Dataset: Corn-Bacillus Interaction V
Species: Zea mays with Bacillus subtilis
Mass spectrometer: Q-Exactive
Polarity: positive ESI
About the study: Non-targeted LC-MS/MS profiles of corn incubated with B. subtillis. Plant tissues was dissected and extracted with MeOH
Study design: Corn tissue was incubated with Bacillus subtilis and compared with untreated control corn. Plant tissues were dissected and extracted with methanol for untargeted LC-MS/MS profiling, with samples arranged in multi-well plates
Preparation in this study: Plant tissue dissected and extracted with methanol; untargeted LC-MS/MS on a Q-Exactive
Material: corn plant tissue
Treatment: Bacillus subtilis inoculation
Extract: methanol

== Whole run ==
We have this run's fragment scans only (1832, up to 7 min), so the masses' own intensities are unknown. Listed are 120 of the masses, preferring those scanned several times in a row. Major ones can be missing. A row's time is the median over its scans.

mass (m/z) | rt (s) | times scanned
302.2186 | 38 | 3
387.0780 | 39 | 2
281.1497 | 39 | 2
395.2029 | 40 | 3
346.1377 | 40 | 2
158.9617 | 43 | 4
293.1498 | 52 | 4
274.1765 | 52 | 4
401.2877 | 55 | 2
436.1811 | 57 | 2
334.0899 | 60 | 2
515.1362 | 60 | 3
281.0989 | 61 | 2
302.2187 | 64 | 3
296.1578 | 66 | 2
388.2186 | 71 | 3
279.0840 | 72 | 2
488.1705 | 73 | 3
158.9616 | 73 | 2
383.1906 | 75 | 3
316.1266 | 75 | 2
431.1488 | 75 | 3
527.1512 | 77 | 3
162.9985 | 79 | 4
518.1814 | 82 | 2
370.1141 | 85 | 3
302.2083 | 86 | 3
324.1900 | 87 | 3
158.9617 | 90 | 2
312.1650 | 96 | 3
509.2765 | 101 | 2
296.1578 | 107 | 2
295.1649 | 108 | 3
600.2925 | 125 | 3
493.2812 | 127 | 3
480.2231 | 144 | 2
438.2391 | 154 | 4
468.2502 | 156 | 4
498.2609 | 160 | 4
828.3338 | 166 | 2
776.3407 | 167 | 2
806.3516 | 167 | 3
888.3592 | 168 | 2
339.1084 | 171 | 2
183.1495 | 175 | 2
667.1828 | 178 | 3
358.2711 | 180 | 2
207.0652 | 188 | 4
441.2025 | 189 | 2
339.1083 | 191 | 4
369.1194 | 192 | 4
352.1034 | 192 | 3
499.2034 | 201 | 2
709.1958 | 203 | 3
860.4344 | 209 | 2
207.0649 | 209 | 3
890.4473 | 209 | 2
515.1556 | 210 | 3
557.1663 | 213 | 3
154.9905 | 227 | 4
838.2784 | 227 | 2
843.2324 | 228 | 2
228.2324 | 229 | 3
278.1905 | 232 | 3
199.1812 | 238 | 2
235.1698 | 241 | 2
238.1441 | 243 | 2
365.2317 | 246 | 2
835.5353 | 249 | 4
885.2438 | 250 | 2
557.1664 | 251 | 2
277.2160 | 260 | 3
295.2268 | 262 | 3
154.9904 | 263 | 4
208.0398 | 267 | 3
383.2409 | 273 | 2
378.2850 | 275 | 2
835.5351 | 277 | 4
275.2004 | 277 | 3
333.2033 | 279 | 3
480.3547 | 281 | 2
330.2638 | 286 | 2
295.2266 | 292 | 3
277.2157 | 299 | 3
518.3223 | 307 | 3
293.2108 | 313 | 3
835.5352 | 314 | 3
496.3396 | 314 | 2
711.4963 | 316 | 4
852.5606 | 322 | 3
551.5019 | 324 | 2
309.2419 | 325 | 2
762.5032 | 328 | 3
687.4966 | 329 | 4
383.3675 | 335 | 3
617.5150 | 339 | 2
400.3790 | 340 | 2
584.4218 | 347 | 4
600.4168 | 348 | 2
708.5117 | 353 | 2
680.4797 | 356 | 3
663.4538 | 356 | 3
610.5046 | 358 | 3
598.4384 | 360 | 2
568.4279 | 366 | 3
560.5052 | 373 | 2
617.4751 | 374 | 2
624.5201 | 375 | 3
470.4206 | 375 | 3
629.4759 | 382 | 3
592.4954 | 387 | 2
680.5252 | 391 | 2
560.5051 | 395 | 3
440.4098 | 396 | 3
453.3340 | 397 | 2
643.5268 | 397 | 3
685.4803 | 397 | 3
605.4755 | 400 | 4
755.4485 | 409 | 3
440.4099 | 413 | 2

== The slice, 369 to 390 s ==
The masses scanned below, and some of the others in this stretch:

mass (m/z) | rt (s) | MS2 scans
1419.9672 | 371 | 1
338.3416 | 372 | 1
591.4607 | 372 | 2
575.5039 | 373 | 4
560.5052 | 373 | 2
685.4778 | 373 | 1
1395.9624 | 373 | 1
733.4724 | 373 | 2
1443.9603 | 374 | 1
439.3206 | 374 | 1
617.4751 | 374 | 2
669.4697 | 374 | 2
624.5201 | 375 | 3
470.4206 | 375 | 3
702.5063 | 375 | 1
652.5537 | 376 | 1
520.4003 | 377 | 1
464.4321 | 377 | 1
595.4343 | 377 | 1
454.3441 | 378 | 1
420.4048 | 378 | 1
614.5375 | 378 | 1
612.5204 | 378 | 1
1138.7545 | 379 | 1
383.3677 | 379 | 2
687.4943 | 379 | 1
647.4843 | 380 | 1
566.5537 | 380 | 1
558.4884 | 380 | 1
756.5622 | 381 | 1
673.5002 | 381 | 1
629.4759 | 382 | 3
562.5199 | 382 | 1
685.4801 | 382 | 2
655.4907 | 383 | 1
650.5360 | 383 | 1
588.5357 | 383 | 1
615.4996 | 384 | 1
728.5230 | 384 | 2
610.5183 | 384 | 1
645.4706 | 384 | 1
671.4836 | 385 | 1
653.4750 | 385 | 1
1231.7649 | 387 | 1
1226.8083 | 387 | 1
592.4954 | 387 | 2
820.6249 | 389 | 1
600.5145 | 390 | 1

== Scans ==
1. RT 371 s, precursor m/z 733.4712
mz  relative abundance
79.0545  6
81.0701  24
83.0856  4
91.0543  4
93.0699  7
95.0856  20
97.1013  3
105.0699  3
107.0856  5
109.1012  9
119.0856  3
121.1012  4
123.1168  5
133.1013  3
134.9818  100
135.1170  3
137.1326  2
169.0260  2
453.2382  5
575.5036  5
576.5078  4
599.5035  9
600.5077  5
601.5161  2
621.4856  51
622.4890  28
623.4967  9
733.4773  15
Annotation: Low-mass fragments fit 109.1012 C8H13+, 107.0856 C8H11+, 95.0856 C7H11+, 93.0699 C7H9+, 81.0701 C6H9+, 79.0545 C6H7+. Formula: undetermined. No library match.

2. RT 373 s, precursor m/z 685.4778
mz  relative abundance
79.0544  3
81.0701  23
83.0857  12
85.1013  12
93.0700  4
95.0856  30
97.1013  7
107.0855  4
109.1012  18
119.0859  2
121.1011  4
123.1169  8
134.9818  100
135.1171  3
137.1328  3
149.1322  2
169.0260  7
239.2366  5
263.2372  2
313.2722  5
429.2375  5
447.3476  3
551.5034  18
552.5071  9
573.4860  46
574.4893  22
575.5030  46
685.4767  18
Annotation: Tentative composition C38H70O8P+. This scan alone may not settle the call.
Peak assignments:
81.0701: C6H9+
83.0857: C6H11+
85.1013: C6H13+
93.0700: C7H9+
95.0856: C7H11+
97.1013: C7H13+
109.1012: C8H13+
121.1011: C9H13+
123.1169: C9H15+
169.0260: C4H10O5P+
239.2366: C16H31O+
313.2722: C19H37O3+
429.2375: C22H38O6P+
551.5034: C35H67O4+
573.4860: C37H65O4+
575.5030: C37H67O4+
685.4767: precursor

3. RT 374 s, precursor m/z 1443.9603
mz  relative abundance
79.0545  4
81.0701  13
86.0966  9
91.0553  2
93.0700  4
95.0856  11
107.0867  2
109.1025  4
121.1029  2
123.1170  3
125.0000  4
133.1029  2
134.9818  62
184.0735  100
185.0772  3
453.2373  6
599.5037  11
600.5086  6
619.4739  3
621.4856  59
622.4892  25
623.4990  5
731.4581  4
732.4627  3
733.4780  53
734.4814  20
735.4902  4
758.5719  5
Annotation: Low-mass fragments fit 95.0856 C7H11+, 86.0966 C5H12N+, 81.0701 C6H9+. Formula: undetermined. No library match.

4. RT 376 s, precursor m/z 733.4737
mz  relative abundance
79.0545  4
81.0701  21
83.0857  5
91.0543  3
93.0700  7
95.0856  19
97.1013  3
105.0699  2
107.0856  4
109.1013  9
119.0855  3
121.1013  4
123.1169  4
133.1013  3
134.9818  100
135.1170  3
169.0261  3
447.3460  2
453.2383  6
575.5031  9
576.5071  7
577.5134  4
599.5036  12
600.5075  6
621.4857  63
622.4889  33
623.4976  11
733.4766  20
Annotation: [M+Na]+ of C40H71O8P; a weak lead is CCCCCC=CCC=CCCCCCCCC(=O)OCC(COP(=O)(O)OC)OC(=O)CCCCCCCC=CCC=CCCCCC or something close to it.
Peak assignments:
79.0545: C6H7+
81.0701: C6H9+
83.0857: C6H11+
93.0700: C7H9+
95.0856: C7H11+
107.0856: C8H11+
109.1013: C8H13+
121.1013: C9H13+
123.1169: C9H15+
134.9818: CH5NaO4P+
733.4766: precursor

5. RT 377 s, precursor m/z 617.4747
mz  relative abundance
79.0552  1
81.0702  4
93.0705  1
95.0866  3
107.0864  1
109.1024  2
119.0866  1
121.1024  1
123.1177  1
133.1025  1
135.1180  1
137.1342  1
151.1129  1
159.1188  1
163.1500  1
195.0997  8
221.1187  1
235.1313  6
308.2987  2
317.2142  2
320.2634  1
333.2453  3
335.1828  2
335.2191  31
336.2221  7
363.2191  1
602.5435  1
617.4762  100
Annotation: Ion C36H66NaO6+, likely [M+Na]+ of C36H66O6; structure open. This scan alone may not settle the call.
Peak assignments:
81.0702: C6H9+
95.0866: C7H11+
119.0866: C9H11+
121.1024: C9H13+
195.0997: C9H16NaO3+
235.1313: C12H20NaO3+
335.1828: C17H28NaO5+
335.2191: C18H32NaO4+
617.4762: precursor

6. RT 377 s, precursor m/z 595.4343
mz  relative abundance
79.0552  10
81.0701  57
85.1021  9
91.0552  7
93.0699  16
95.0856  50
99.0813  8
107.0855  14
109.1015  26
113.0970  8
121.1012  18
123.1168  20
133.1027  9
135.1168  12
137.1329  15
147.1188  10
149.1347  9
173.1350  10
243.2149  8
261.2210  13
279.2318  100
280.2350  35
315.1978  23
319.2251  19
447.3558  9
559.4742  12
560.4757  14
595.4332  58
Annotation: Tentative composition C36H60NaO5+. This scan alone may not settle the call.
Peak assignments:
79.0552: C6H7+
81.0701: C6H9+
85.1021: C6H13+
91.0552: C7H7+
93.0699: C7H9+
95.0856: C7H11+
99.0813: C6H11O+
107.0855: C8H11+
109.1015: C8H13+
113.0970: C7H13O+
121.1012: C9H13+
123.1168: C9H15+
135.1168: C10H15+
137.1329: C10H17+
261.2210: C18H29O+
279.2318: C18H31O2+
315.1978: C20H27O3+
595.4332: precursor

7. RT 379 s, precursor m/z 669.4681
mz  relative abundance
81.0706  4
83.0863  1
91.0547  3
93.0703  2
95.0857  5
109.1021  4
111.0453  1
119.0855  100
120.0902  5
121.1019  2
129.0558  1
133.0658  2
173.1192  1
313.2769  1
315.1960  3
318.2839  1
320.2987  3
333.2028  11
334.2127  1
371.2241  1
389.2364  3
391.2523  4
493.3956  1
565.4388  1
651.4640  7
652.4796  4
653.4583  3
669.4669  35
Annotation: Low-mass fragments fit 119.0855 C9H11+, 95.0857 C7H11+. Formula: undetermined. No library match.

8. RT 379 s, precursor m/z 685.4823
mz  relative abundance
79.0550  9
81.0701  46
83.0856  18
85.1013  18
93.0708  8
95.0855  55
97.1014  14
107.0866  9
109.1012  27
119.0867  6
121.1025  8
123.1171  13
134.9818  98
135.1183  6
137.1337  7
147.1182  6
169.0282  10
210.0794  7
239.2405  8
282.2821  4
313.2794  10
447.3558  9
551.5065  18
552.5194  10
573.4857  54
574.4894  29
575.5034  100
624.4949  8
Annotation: Ion C36H71NaO8P+, likely [M+Na]+ of C36H71O8P; structure open.
Peak assignments:
79.0550: C6H7+
81.0701: C6H9+
83.0856: C6H11+
85.1013: C6H13+
93.0708: C7H9+
95.0855: C7H11+
97.1014: C7H13+
107.0866: C8H11+
109.1012: C8H13+
119.0867: C9H11+
123.1171: C9H15+
134.9818: CH5NaO4P+
137.1337: C10H17+
551.5065: C35H67O4+
573.4857: C35H66NaO4+
575.5034: C35H68NaO4+

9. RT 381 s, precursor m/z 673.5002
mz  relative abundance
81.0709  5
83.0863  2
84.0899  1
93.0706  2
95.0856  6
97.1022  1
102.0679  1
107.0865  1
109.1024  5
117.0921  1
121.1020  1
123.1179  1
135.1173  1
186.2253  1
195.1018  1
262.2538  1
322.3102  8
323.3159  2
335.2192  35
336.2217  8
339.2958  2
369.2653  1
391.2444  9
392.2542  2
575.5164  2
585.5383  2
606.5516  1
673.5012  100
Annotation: Tentative composition C39H70NaO7+.
Peak assignments:
81.0709: C6H9+
83.0863: C6H11+
93.0706: C7H9+
95.0856: C7H11+
109.1024: C8H13+
335.2192: C18H32NaO4+
391.2444: C21H36NaO5+
673.5012: precursor

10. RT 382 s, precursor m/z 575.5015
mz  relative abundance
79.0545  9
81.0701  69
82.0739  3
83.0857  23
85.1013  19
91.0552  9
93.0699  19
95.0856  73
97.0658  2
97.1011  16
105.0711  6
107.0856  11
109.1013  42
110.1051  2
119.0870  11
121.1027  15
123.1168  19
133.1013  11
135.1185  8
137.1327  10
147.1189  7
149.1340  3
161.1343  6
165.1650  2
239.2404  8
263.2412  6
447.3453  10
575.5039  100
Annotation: Low-mass fragments fit 137.1327 C10H17+, 133.1013 C10H13+, 123.1168 C9H15+, 109.1013 C8H13+, 107.0856 C8H11+, 105.0711 C8H9+, 97.1011 C7H13+, 95.0856 C7H11+, 93.0699 C7H9+, 91.0552 C7H7+, 85.1013 C6H13+, 83.0857 C6H11+, 81.0701 C6H9+, 79.0545 C6H7+. Formula: undetermined. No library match.

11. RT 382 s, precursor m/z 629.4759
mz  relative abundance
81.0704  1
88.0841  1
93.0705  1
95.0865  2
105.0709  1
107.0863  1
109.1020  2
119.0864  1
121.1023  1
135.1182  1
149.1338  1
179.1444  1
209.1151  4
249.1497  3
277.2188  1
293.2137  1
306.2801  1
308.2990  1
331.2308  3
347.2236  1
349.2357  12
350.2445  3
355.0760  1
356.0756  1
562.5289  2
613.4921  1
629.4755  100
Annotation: Tentative composition C37H66NaO6+.
Peak assignments:
81.0704: C6H9+
93.0705: C7H9+
95.0865: C7H11+
105.0709: C8H9+
107.0863: C8H11+
109.1020: C8H13+
119.0864: C9H11+
121.1023: C9H13+
179.1444: C12H19O+
209.1151: C10H18NaO3+
249.1497: C15H21O3+
347.2236: C21H31O4+
629.4755: precursor

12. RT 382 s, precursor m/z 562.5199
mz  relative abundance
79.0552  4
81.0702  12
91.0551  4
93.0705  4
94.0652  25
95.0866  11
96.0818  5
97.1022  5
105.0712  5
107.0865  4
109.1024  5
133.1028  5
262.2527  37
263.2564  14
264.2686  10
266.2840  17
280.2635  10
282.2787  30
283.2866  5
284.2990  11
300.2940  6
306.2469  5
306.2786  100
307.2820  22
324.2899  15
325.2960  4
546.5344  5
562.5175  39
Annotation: Likely the lipid Cer 36:3;O2 (C36H67NO3, [M+H]+).
Peak assignments:
79.0552: C6H7+
81.0702: C6H9+
91.0551: C7H7+
94.0652: C6H8N+
95.0866: C7H11+
96.0818: C6H10N+
97.1022: C7H13+
107.0865: C8H11+
262.2527: C18H32N+
264.2686: C18H34N+
266.2840: C18H36N+
280.2635: C18H34NO+
282.2787: C18H36NO+
306.2786: C20H36NO+
324.2899: C20H38NO2+
562.5175: precursor

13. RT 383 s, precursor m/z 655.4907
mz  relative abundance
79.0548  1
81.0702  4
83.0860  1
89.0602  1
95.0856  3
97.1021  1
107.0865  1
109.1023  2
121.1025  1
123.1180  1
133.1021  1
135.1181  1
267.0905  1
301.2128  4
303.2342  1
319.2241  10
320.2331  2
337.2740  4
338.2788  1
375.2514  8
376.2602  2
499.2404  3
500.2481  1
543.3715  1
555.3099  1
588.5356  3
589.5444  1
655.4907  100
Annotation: Tentative composition C39H68NaO6+.
Peak assignments:
79.0548: C6H7+
81.0702: C6H9+
83.0860: C6H11+
95.0856: C7H11+
97.1021: C7H13+
107.0865: C8H11+
109.1023: C8H13+
123.1180: C9H15+
133.1021: C10H13+
135.1181: C10H15+
301.2128: C18H30NaO2+
303.2342: C20H31O2+
319.2241: C18H32NaO3+
337.2740: C21H37O3+
655.4907: precursor

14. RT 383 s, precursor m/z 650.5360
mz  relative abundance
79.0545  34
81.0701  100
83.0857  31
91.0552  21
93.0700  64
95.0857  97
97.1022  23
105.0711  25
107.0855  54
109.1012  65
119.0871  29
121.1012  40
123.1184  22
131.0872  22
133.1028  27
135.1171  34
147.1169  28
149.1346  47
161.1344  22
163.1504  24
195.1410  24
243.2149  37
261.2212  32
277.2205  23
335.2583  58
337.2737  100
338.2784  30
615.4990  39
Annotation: Tentative composition C39H72NO6+.
Peak assignments:
79.0545: C6H7+
81.0701: C6H9+
83.0857: C6H11+
91.0552: C7H7+
93.0700: C7H9+
95.0857: C7H11+
97.1022: C7H13+
105.0711: C8H9+
107.0855: C8H11+
109.1012: C8H13+
121.1012: C9H13+
135.1171: C10H15+
147.1169: C11H15+
261.2212: C18H29O+
335.2583: C21H35O3+
337.2737: C21H37O3+
615.4990: C39H67O5+ (loss of H2O + NH3)

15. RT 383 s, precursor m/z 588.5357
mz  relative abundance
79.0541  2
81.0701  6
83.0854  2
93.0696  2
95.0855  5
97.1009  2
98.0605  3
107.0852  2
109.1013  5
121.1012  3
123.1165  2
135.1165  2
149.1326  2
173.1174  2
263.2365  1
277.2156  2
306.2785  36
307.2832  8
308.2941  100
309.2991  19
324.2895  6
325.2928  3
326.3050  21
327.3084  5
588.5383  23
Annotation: Likely the lipid Cer 36:1;O2 (C36H71NO3, [M+Na]+). Another ion of the same compound would help confirm this.
Peak assignments:
81.0701: C6H9+
95.0855: C7H11+
109.1013: C8H13+
326.3050: C20H40NO2+
588.5383: precursor

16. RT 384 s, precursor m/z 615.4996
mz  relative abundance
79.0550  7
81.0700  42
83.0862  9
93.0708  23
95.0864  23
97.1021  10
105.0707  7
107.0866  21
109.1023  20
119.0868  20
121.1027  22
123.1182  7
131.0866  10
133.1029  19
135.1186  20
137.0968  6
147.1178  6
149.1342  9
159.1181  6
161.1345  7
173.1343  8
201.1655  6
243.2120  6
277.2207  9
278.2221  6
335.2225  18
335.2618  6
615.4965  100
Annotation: Ion C39H67O5+, likely [M+H]+ of C39H66O5; structure open. Likely class: Glycerolipids.
Peak assignments:
79.0550: C6H7+
81.0700: C6H9+
83.0862: C6H11+
93.0708: C7H9+
95.0864: C7H11+
97.1021: C7H13+
105.0707: C8H9+
107.0866: C8H11+
109.1023: C8H13+
131.0866: C10H11+
137.0968: C9H13O+
147.1178: C11H15+
159.1181: C12H15+
243.2120: C18H27+
335.2225: C20H31O4+
615.4965: precursor

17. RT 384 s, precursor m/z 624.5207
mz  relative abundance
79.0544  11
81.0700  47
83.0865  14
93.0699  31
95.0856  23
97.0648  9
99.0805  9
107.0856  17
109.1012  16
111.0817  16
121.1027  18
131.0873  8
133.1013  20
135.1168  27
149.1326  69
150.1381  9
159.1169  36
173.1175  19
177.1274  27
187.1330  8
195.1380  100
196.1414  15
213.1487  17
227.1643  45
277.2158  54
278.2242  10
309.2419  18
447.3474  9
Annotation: Ion C37H70NO6+, likely [M+NH4]+ of C37H66O6; structure open.
Peak assignments:
79.0544: C6H7+
81.0700: C6H9+
83.0865: C6H11+
93.0699: C7H9+
95.0856: C7H11+
97.0648: C6H9O+
99.0805: C6H11O+
107.0856: C8H11+
109.1012: C8H13+
133.1013: C10H13+
135.1168: C10H15+
149.1326: C11H17+
159.1169: C12H15+
173.1175: C9H17O3+
177.1274: C12H17O+
187.1330: C10H19O3+
195.1380: C12H19O2+
213.1487: C12H21O3+
227.1643: C13H23O3+
277.2158: C18H29O2+
309.2419: C19H33O3+

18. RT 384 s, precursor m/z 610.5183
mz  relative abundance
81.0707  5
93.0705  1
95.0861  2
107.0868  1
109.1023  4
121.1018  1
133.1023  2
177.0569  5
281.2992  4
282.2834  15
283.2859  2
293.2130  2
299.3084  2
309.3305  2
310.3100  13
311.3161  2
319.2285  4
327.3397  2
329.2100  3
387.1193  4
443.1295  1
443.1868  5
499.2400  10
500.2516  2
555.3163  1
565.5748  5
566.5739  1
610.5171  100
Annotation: Elutes with scan 15, and the two masses fit one molecule, C36H71NO3, as [M+Na]+ there and [M+2Na-H]+ here. Without that clue: Tentative composition C38H69NNaO3+. Another ion of the same compound would help confirm this.

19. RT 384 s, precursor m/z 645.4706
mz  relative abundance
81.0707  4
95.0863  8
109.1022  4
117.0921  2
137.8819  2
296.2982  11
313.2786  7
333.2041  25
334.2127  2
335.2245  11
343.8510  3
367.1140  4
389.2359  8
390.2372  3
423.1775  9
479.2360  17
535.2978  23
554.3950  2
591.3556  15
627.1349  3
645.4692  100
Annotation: Tentative composition C37H66NaO7+. This scan alone may not settle the call.

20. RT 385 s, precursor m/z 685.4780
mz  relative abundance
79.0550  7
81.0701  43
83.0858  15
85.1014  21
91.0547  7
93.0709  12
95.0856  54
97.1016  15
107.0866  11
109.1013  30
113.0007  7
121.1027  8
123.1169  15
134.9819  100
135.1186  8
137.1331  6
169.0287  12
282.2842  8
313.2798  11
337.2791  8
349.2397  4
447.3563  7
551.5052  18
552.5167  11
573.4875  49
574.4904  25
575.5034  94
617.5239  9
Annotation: Ion C36H71NaO8P+, likely [M+Na]+ of C36H71O8P; structure open.
Peak assignments:
79.0550: C6H7+
81.0701: C6H9+
83.0858: C6H11+
85.1014: C6H13+
91.0547: C7H7+
93.0709: C7H9+
95.0856: C7H11+
97.1016: C7H13+
107.0866: C8H11+
109.1013: C8H13+
123.1169: C9H15+
134.9819: CH5NaO4P+
137.1331: C10H17+
349.2397: C21H33O4+
573.4875: C35H66NaO4+
575.5034: C35H68NaO4+

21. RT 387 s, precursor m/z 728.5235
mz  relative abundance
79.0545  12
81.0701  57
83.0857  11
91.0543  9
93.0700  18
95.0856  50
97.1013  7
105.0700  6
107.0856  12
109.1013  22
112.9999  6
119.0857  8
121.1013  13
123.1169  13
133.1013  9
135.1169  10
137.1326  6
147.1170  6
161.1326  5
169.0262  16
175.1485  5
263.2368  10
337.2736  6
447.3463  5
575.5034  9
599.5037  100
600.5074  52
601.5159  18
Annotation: [M+NH4]+ of C40H71O8P; probably CCCCCC=CCC=CCCCCCCCC(=O)OCC(COP(=O)(O)OC)OC(=O)CCCCCCCC=CCC=CCCCCC or a near isomer.
Peak assignments:
79.0545: C6H7+
81.0701: C6H9+
83.0857: C6H11+
91.0543: C7H7+
93.0700: C7H9+
95.0856: C7H11+
97.1013: C7H13+
105.0700: C8H9+
107.0856: C8H11+
109.1013: C8H13+
112.9999: CH6O4P+
119.0857: C9H11+
121.1013: C9H13+
123.1169: C9H15+
133.1013: C10H13+
135.1169: C10H15+
137.1326: C10H17+
147.1170: C11H15+
161.1326: C12H17+
169.0262: C4H10O5P+
175.1485: C13H19+
263.2368: C18H31O+
337.2736: C21H37O3+
447.3463: C28H47O4+
575.5034: C37H67O4+
599.5037: C39H67O4+
601.5159: C39H69O4+

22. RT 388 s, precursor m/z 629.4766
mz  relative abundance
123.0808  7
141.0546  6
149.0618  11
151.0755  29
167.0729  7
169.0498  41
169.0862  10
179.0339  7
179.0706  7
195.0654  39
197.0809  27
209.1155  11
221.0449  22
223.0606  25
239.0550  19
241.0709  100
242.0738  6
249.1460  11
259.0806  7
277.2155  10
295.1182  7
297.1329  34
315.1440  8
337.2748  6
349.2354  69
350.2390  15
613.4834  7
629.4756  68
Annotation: Tentative composition C37H66NaO6+.
Peak assignments:
123.0808: C8H11O+
141.0546: C7H9O3+
151.0755: C9H11O2+
169.0498: C8H9O4+
169.0862: C9H13O3+
179.0339: C9H7O4+
179.0706: C10H11O3+
195.0654: C10H11O4+
197.0809: C10H13O4+
209.1155: C10H18NaO3+
223.0606: C11H11O5+
241.0709: C11H13O6+
249.1460: C13H22NaO3+
337.2748: C21H37O3+
629.4756: precursor

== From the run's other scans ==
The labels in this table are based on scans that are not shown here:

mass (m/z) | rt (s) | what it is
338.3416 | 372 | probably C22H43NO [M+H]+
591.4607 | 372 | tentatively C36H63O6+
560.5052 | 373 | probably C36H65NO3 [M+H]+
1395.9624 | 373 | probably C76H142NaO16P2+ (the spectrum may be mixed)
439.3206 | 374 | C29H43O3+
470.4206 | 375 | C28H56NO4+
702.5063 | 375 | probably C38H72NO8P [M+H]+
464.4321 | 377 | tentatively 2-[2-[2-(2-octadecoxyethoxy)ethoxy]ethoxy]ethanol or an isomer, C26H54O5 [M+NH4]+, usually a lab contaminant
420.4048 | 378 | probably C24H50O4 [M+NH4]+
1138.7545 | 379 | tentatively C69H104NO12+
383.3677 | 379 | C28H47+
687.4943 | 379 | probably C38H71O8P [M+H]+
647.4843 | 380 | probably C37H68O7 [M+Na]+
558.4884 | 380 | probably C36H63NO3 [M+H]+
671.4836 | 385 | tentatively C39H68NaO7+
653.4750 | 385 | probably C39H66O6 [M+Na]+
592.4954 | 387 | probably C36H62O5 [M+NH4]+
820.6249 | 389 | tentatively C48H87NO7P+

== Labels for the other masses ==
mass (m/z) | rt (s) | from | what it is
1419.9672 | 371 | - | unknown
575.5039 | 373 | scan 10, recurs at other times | unknown (perhaps background, or a peak's tail)
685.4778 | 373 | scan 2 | tentatively C38H70O8P+
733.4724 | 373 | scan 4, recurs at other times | tentatively CCCCCC=CCC=CCCCCCCCC(=O)OCC(COP(=O)(O)OC)OC(=O)CCCCCCCC=CCC=CCCCCC or an isomer, C40H71O8P [M+Na]+ (perhaps background, or a peak's tail)
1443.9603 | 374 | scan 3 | unknown
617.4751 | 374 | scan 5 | probably C36H66O6 [M+Na]+
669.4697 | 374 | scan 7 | unknown
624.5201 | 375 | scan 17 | probably C37H66O6 [M+NH4]+
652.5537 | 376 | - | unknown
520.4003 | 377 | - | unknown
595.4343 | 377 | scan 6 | tentatively C36H60NaO5+
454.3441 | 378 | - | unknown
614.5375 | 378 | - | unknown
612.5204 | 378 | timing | probably [M+NH4]+ of the molecule that gives 617.4751 (C36H66O6)
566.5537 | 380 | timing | probably [M+H]+ of the molecule that gives 588.5357 (likely Cer 36:1;O2)
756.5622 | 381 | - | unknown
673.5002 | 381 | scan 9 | tentatively C39H70NaO7+
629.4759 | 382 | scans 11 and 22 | tentatively C37H66NaO6+
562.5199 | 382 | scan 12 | likely Cer 36:3;O2, C36H67NO3 [M+H]+
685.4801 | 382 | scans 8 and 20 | probably C36H71O8P [M+Na]+
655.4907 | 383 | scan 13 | tentatively C39H68NaO6+
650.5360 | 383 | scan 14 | tentatively C39H72NO6+
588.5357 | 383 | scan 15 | likely Cer 36:1;O2, C36H71NO3 [M+Na]+
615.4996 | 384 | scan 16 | probably C39H66O5 [M+H]+
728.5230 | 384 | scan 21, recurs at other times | likely CCCCCC=CCC=CCCCCCCCC(=O)OCC(COP(=O)(O)OC)OC(=O)CCCCCCCC=CCC=CCCCCC or an isomer, C40H71O8P [M+NH4]+ (perhaps background, or a peak's tail)
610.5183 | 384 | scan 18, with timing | tentatively C38H69NNaO3+, though it may just be [M+2Na-H]+ of the molecule that gives 588.5357 (likely Cer 36:1;O2)
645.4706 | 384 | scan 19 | tentatively C37H66NaO7+
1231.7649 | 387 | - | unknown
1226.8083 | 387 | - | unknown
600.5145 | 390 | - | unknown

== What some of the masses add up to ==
- At 374 s, 2 masses probably come from one molecule, C36H66O6: 617.4751 [M+Na]+ and 612.5204 [M+NH4]+.
- At 383 s, 2 masses probably come from one molecule, likely Cer 36:1;O2 (C36H71NO3): 588.5357 [M+Na]+ and 566.5537 [M+H]+.